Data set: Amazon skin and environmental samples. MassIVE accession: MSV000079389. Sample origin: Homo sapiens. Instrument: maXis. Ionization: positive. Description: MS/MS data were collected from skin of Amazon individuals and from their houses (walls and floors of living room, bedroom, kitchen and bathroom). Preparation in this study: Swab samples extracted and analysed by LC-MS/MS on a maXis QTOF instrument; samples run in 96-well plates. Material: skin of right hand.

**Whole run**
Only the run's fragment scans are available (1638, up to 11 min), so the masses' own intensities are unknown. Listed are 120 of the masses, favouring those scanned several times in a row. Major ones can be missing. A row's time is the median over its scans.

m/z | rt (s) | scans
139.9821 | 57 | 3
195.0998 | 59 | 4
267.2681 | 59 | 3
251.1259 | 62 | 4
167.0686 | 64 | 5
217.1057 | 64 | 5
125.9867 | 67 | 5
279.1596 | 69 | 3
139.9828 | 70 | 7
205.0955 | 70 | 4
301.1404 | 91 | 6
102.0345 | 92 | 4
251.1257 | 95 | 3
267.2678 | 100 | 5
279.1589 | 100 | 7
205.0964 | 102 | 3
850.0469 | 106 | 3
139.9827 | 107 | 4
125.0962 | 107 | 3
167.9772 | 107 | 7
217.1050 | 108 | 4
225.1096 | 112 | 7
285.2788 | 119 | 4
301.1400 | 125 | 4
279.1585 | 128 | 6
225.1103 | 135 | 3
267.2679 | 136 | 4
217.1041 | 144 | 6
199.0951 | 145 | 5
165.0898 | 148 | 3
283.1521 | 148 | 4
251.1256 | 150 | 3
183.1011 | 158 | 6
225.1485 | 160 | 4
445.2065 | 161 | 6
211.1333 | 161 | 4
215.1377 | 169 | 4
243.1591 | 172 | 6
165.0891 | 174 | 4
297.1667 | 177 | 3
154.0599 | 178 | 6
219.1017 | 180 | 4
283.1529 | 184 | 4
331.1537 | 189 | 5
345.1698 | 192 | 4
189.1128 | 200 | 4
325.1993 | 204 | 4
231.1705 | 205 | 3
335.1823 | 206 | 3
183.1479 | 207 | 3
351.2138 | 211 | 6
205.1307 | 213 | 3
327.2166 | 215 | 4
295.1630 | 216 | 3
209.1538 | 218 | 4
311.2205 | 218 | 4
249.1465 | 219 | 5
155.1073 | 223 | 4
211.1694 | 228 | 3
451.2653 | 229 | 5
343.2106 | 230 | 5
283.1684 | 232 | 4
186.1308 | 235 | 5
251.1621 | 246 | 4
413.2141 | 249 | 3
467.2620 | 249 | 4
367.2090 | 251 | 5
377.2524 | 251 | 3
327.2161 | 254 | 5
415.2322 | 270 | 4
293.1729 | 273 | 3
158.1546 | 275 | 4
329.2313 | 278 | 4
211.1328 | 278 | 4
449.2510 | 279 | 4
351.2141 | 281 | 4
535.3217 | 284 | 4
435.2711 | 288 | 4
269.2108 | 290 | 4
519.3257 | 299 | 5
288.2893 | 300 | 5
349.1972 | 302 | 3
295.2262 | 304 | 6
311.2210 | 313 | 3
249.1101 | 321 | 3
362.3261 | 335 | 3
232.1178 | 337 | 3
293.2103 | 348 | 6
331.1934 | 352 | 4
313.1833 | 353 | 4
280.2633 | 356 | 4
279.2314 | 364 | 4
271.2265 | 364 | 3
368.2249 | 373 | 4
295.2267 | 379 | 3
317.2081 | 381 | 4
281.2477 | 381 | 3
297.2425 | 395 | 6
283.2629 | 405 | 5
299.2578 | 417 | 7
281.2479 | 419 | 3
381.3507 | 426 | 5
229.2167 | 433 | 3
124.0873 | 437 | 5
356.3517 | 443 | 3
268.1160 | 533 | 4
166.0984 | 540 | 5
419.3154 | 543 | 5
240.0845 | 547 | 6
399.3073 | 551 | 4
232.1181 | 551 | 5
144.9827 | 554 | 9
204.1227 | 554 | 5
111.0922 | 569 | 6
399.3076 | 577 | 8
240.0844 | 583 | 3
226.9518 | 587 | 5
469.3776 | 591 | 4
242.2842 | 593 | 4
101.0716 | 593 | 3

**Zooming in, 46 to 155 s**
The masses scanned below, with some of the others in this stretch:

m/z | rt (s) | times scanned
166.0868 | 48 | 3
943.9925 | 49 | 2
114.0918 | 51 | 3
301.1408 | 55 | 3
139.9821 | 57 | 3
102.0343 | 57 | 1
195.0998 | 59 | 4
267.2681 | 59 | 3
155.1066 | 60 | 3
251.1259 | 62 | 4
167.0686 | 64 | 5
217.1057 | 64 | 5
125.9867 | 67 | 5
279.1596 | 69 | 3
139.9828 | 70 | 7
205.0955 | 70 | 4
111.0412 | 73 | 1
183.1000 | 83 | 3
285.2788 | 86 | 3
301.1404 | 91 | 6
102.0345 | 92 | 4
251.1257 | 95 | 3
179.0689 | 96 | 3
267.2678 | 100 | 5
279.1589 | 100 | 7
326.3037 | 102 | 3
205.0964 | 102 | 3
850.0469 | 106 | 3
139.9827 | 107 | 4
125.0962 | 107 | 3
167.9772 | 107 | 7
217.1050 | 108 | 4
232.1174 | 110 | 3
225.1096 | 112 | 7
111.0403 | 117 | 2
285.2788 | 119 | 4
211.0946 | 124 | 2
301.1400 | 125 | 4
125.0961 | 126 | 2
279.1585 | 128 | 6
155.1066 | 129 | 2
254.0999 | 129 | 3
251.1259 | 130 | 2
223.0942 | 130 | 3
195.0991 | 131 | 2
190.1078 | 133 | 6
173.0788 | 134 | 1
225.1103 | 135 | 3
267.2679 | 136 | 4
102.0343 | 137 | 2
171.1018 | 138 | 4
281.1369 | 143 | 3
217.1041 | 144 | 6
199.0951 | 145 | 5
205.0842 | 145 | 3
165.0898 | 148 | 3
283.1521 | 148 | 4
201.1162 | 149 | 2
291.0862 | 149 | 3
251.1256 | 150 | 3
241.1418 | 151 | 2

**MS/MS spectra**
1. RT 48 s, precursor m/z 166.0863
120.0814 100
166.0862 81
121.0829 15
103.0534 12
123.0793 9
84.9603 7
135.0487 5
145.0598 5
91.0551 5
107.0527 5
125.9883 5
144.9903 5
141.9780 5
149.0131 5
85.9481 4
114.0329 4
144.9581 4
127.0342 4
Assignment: C9H12NO2+; most likely C9H11NO2 as [M+H]+. No structure assigned.
Possible structures (probability):
- 0.14 Cinnamic acid, O=C(O)C=Cc1ccccc1 as [M+NH4]+
- 0.08 Phenylalanine, NC(Cc1ccccc1)C(=O)O as [M+H]+
- 0.03 2,3,5,6-tetrahydro-1H-indole-2-carboxylic acid, O=C(O)C1CC2=CCCC=C2N1 as [M+H]+
- 0.75 something else
Fragment ions:
- 91.0551 C7H7+ (loss of C2H5NO2)
- 103.0534 C8H7+ (loss of CH5NO2)
- 120.0814 C8H10N+ (loss of CH2O2)
- 166.0862 precursor

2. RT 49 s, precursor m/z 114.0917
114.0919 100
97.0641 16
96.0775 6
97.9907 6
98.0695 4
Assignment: Composition C6H12NO+; not identified further.
Fragment ions:
- 97.0641 C6H9O+ (loss of NH3)
- 114.0919 precursor

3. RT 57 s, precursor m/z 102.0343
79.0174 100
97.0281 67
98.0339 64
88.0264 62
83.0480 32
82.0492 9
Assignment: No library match. No formula scored well.

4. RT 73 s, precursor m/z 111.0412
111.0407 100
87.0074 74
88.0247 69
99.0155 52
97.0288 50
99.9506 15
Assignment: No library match. No formula scored well.

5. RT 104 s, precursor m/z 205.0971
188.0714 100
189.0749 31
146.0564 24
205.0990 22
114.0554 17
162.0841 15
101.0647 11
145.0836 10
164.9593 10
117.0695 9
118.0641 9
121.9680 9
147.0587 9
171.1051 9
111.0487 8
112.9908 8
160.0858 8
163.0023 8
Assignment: Composition C11H13N2O2+; not identified further.
Possible structures for C11H12N2O2 [M+H]+ (probability):
- 0.24 Tryptophan, NC(Cc1c[nH]c2ccccc12)C(=O)O
- 0.76 something else
Fragment ions:
- 114.0554 C5H8NO2+ (loss of C6H5N)
- 117.0695 C9H9+ (loss of C2H4N2O2)
- 118.0641 C8H8N+ (loss of C3H5NO2)
- 188.0714 C11H10NO2+ (loss of NH3)
- 205.0990 precursor

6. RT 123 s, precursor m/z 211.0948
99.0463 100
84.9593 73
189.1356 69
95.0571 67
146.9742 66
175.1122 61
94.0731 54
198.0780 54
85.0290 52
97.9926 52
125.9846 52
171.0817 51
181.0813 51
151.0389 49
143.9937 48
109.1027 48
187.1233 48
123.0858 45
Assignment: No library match. No formula scored well. Fragments with one fitting formula: 85.0290 C4H5O2+.

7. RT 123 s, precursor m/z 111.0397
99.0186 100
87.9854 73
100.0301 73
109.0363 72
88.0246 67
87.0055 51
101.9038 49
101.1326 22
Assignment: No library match. No formula scored well.

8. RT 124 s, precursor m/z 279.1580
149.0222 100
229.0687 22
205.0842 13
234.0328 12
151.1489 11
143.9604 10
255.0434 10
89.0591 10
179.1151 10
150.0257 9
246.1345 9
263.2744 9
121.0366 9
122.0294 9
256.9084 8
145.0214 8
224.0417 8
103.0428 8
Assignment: Ion formula probably C16H23O4+.

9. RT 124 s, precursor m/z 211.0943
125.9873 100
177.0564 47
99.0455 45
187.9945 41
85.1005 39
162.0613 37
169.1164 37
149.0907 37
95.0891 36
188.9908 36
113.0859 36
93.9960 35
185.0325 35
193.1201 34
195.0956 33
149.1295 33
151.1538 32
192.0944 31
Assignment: Ion formula probably C9H16NaO4+. Another ion of the same compound would help confirm this. Some main peaks are unassigned, so the spectrum may be mixed.

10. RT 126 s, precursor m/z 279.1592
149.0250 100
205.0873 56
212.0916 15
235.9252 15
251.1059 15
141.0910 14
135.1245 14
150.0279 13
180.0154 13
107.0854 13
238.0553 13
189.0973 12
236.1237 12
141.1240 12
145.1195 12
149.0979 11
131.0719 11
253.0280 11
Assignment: Ion formula probably C16H23O4+. A better scan would help confirm this. Some main peaks are unassigned, so the spectrum may be mixed.

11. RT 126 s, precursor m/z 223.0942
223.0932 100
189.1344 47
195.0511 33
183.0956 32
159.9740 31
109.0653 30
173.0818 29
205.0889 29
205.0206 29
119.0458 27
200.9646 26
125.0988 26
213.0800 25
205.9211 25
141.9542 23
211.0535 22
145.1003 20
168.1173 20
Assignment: Ion formula probably C10H16NaO4+. A better scan would help confirm this. Some main peaks are unassigned, so the spectrum may be mixed.

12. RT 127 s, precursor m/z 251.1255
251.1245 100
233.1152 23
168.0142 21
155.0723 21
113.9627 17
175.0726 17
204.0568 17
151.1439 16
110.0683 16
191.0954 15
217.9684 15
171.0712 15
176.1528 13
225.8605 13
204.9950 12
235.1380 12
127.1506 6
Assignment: Ion formula probably C12H20NaO4+. A better scan would help confirm this.

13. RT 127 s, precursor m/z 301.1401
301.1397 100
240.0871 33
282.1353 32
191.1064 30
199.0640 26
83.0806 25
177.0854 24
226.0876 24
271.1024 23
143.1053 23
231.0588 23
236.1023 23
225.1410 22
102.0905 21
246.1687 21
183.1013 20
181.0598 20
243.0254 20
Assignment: Ion formula probably C16H22NaO4+. A better scan would help confirm this. Some main peaks are unassigned, so the spectrum may be mixed.

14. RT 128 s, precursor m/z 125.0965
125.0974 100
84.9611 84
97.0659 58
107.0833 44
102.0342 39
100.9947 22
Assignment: C8H13O+; most likely C8H12O as [M+H]+. No structure assigned.

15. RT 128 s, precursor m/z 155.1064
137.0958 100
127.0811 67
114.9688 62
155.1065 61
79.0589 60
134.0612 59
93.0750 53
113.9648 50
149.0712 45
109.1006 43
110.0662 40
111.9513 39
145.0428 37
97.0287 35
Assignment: Ion formula probably C9H15O2+. Some main peaks are unassigned, so the spectrum may be mixed.

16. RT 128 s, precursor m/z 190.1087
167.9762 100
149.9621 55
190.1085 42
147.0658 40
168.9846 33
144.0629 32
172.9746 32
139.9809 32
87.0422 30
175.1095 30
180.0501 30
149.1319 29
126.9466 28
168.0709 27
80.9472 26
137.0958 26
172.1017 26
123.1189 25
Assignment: Ion formula probably C8H16NO4+. A better scan would help confirm this. Some main peaks are unassigned, so the spectrum may be mixed.

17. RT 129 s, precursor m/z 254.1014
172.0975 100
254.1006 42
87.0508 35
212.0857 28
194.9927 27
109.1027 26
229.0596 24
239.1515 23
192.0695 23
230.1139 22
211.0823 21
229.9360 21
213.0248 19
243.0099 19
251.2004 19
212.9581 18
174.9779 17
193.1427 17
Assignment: Ion formula probably C10H17NNaO5+. Another ion of the same compound would help confirm this. Some main peaks are unassigned, so the spectrum may be mixed.

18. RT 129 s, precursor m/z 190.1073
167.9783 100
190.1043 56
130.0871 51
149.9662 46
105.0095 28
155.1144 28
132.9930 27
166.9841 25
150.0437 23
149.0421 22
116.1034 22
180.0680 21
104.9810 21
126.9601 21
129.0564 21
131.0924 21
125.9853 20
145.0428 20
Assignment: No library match. No formula scored well. Fragments with one fitting formula: 130.0871 C6H12NO2+.

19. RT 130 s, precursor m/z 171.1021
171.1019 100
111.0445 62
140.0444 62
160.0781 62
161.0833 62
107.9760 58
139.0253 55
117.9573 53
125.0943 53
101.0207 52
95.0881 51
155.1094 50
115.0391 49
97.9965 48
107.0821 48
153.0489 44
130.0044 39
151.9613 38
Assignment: C9H15O3+; most likely C9H14O3 as [M+H]+. No structure assigned. Some main peaks are unassigned, so the spectrum may be mixed.

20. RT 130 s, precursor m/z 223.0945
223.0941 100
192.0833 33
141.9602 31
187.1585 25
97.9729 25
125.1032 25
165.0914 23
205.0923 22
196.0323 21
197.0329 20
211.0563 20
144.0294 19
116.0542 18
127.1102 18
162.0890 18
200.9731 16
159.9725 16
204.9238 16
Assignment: Ion formula probably C10H16NaO4+. A better scan would help confirm this. Some main peaks are unassigned, so the spectrum may be mixed.

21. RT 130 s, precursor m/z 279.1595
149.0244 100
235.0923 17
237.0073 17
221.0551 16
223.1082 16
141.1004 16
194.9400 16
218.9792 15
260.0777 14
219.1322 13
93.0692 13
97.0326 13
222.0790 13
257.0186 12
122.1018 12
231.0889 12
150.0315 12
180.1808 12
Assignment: C16H23O4+; most likely C16H22O4 as [M+H]+. No structure assigned. Some main peaks are unassigned, so the spectrum may be mixed.

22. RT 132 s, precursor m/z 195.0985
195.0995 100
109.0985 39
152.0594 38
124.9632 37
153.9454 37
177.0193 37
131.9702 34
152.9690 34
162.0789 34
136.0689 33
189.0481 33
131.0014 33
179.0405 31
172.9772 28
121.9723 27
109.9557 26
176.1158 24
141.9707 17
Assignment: Ion formula probably C9H16NaO3+. A better scan would help confirm this. Some main peaks are unassigned, so the spectrum may be mixed.

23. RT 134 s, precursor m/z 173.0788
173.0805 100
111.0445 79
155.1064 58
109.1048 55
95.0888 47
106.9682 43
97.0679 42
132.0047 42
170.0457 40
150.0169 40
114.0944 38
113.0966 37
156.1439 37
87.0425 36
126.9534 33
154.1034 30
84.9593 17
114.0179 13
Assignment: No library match. No formula scored well. Fragments with one fitting formula: 114.0179 C4H4NO3+.

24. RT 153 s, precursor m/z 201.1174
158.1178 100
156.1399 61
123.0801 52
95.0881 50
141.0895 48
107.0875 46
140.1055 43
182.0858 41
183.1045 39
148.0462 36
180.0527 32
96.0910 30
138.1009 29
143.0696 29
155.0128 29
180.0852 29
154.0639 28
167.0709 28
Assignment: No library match. No formula scored well.

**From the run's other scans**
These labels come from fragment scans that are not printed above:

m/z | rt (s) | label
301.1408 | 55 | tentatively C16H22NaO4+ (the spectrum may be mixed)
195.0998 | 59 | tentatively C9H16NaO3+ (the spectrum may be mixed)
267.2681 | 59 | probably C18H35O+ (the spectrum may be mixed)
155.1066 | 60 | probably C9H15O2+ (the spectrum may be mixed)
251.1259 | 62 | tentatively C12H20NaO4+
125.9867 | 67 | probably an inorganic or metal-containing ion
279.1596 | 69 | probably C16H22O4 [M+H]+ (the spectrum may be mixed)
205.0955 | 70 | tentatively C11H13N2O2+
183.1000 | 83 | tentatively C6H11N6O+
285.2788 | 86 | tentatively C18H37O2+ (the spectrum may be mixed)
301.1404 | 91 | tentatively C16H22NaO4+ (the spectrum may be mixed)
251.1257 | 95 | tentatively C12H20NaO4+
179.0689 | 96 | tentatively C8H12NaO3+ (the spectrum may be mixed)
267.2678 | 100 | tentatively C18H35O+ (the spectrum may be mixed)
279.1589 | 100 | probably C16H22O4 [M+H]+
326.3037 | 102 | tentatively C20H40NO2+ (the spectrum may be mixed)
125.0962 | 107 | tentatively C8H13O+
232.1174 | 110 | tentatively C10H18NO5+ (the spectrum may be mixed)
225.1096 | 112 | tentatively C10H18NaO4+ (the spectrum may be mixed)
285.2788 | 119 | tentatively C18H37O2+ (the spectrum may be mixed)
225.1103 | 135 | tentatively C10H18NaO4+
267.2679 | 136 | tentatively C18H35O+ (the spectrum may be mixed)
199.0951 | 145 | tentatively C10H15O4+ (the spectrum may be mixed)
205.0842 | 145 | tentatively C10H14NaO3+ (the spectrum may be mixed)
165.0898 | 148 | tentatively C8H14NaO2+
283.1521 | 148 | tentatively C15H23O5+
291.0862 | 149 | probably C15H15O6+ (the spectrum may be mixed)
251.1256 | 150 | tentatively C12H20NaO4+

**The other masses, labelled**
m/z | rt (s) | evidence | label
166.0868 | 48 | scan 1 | probably C9H11NO2 [M+H]+
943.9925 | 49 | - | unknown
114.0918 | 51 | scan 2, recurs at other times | C6H12NO+ (perhaps background, or a peak's tail)
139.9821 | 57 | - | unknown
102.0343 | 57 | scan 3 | unknown
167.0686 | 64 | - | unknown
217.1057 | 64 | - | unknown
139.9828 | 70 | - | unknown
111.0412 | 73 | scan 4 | unknown
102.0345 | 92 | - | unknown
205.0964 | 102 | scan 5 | C11H13N2O2+
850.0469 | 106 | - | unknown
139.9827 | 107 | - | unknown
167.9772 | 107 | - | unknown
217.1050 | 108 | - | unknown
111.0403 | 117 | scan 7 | unknown
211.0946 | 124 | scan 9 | tentatively C9H16NaO4+ (the spectrum may be mixed)
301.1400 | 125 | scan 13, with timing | probably [M+Na]+ of the molecule that gives 279.1585 (C16H22O4)
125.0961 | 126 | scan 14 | probably C8H12O [M+H]+
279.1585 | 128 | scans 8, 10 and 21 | probably C16H22O4 [M+H]+ (the spectrum may be mixed)
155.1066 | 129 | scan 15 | tentatively C9H15O2+ (the spectrum may be mixed)
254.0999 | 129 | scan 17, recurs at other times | tentatively C10H17NNaO5+ (the spectrum may be mixed) (perhaps background, or a peak's tail)
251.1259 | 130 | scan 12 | tentatively C12H20NaO4+
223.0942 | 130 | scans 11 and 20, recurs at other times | tentatively C10H16NaO4+ (the spectrum may be mixed) (perhaps background, or a peak's tail)
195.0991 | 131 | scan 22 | tentatively C9H16NaO3+ (the spectrum may be mixed)
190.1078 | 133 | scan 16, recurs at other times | tentatively C8H16NO4+ (the spectrum may be mixed) (perhaps background, or a peak's tail)
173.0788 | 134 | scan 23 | unknown
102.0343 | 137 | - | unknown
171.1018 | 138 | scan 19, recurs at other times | probably C9H14O3 [M+H]+ (the spectrum may be mixed) (perhaps background, or a peak's tail)
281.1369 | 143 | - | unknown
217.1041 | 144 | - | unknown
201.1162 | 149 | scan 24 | unknown
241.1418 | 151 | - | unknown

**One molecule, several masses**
- At 128 s, 2 masses probably come from one molecule, C16H22O4: 279.1585 [M+H]+ and 301.1400 [M+Na]+.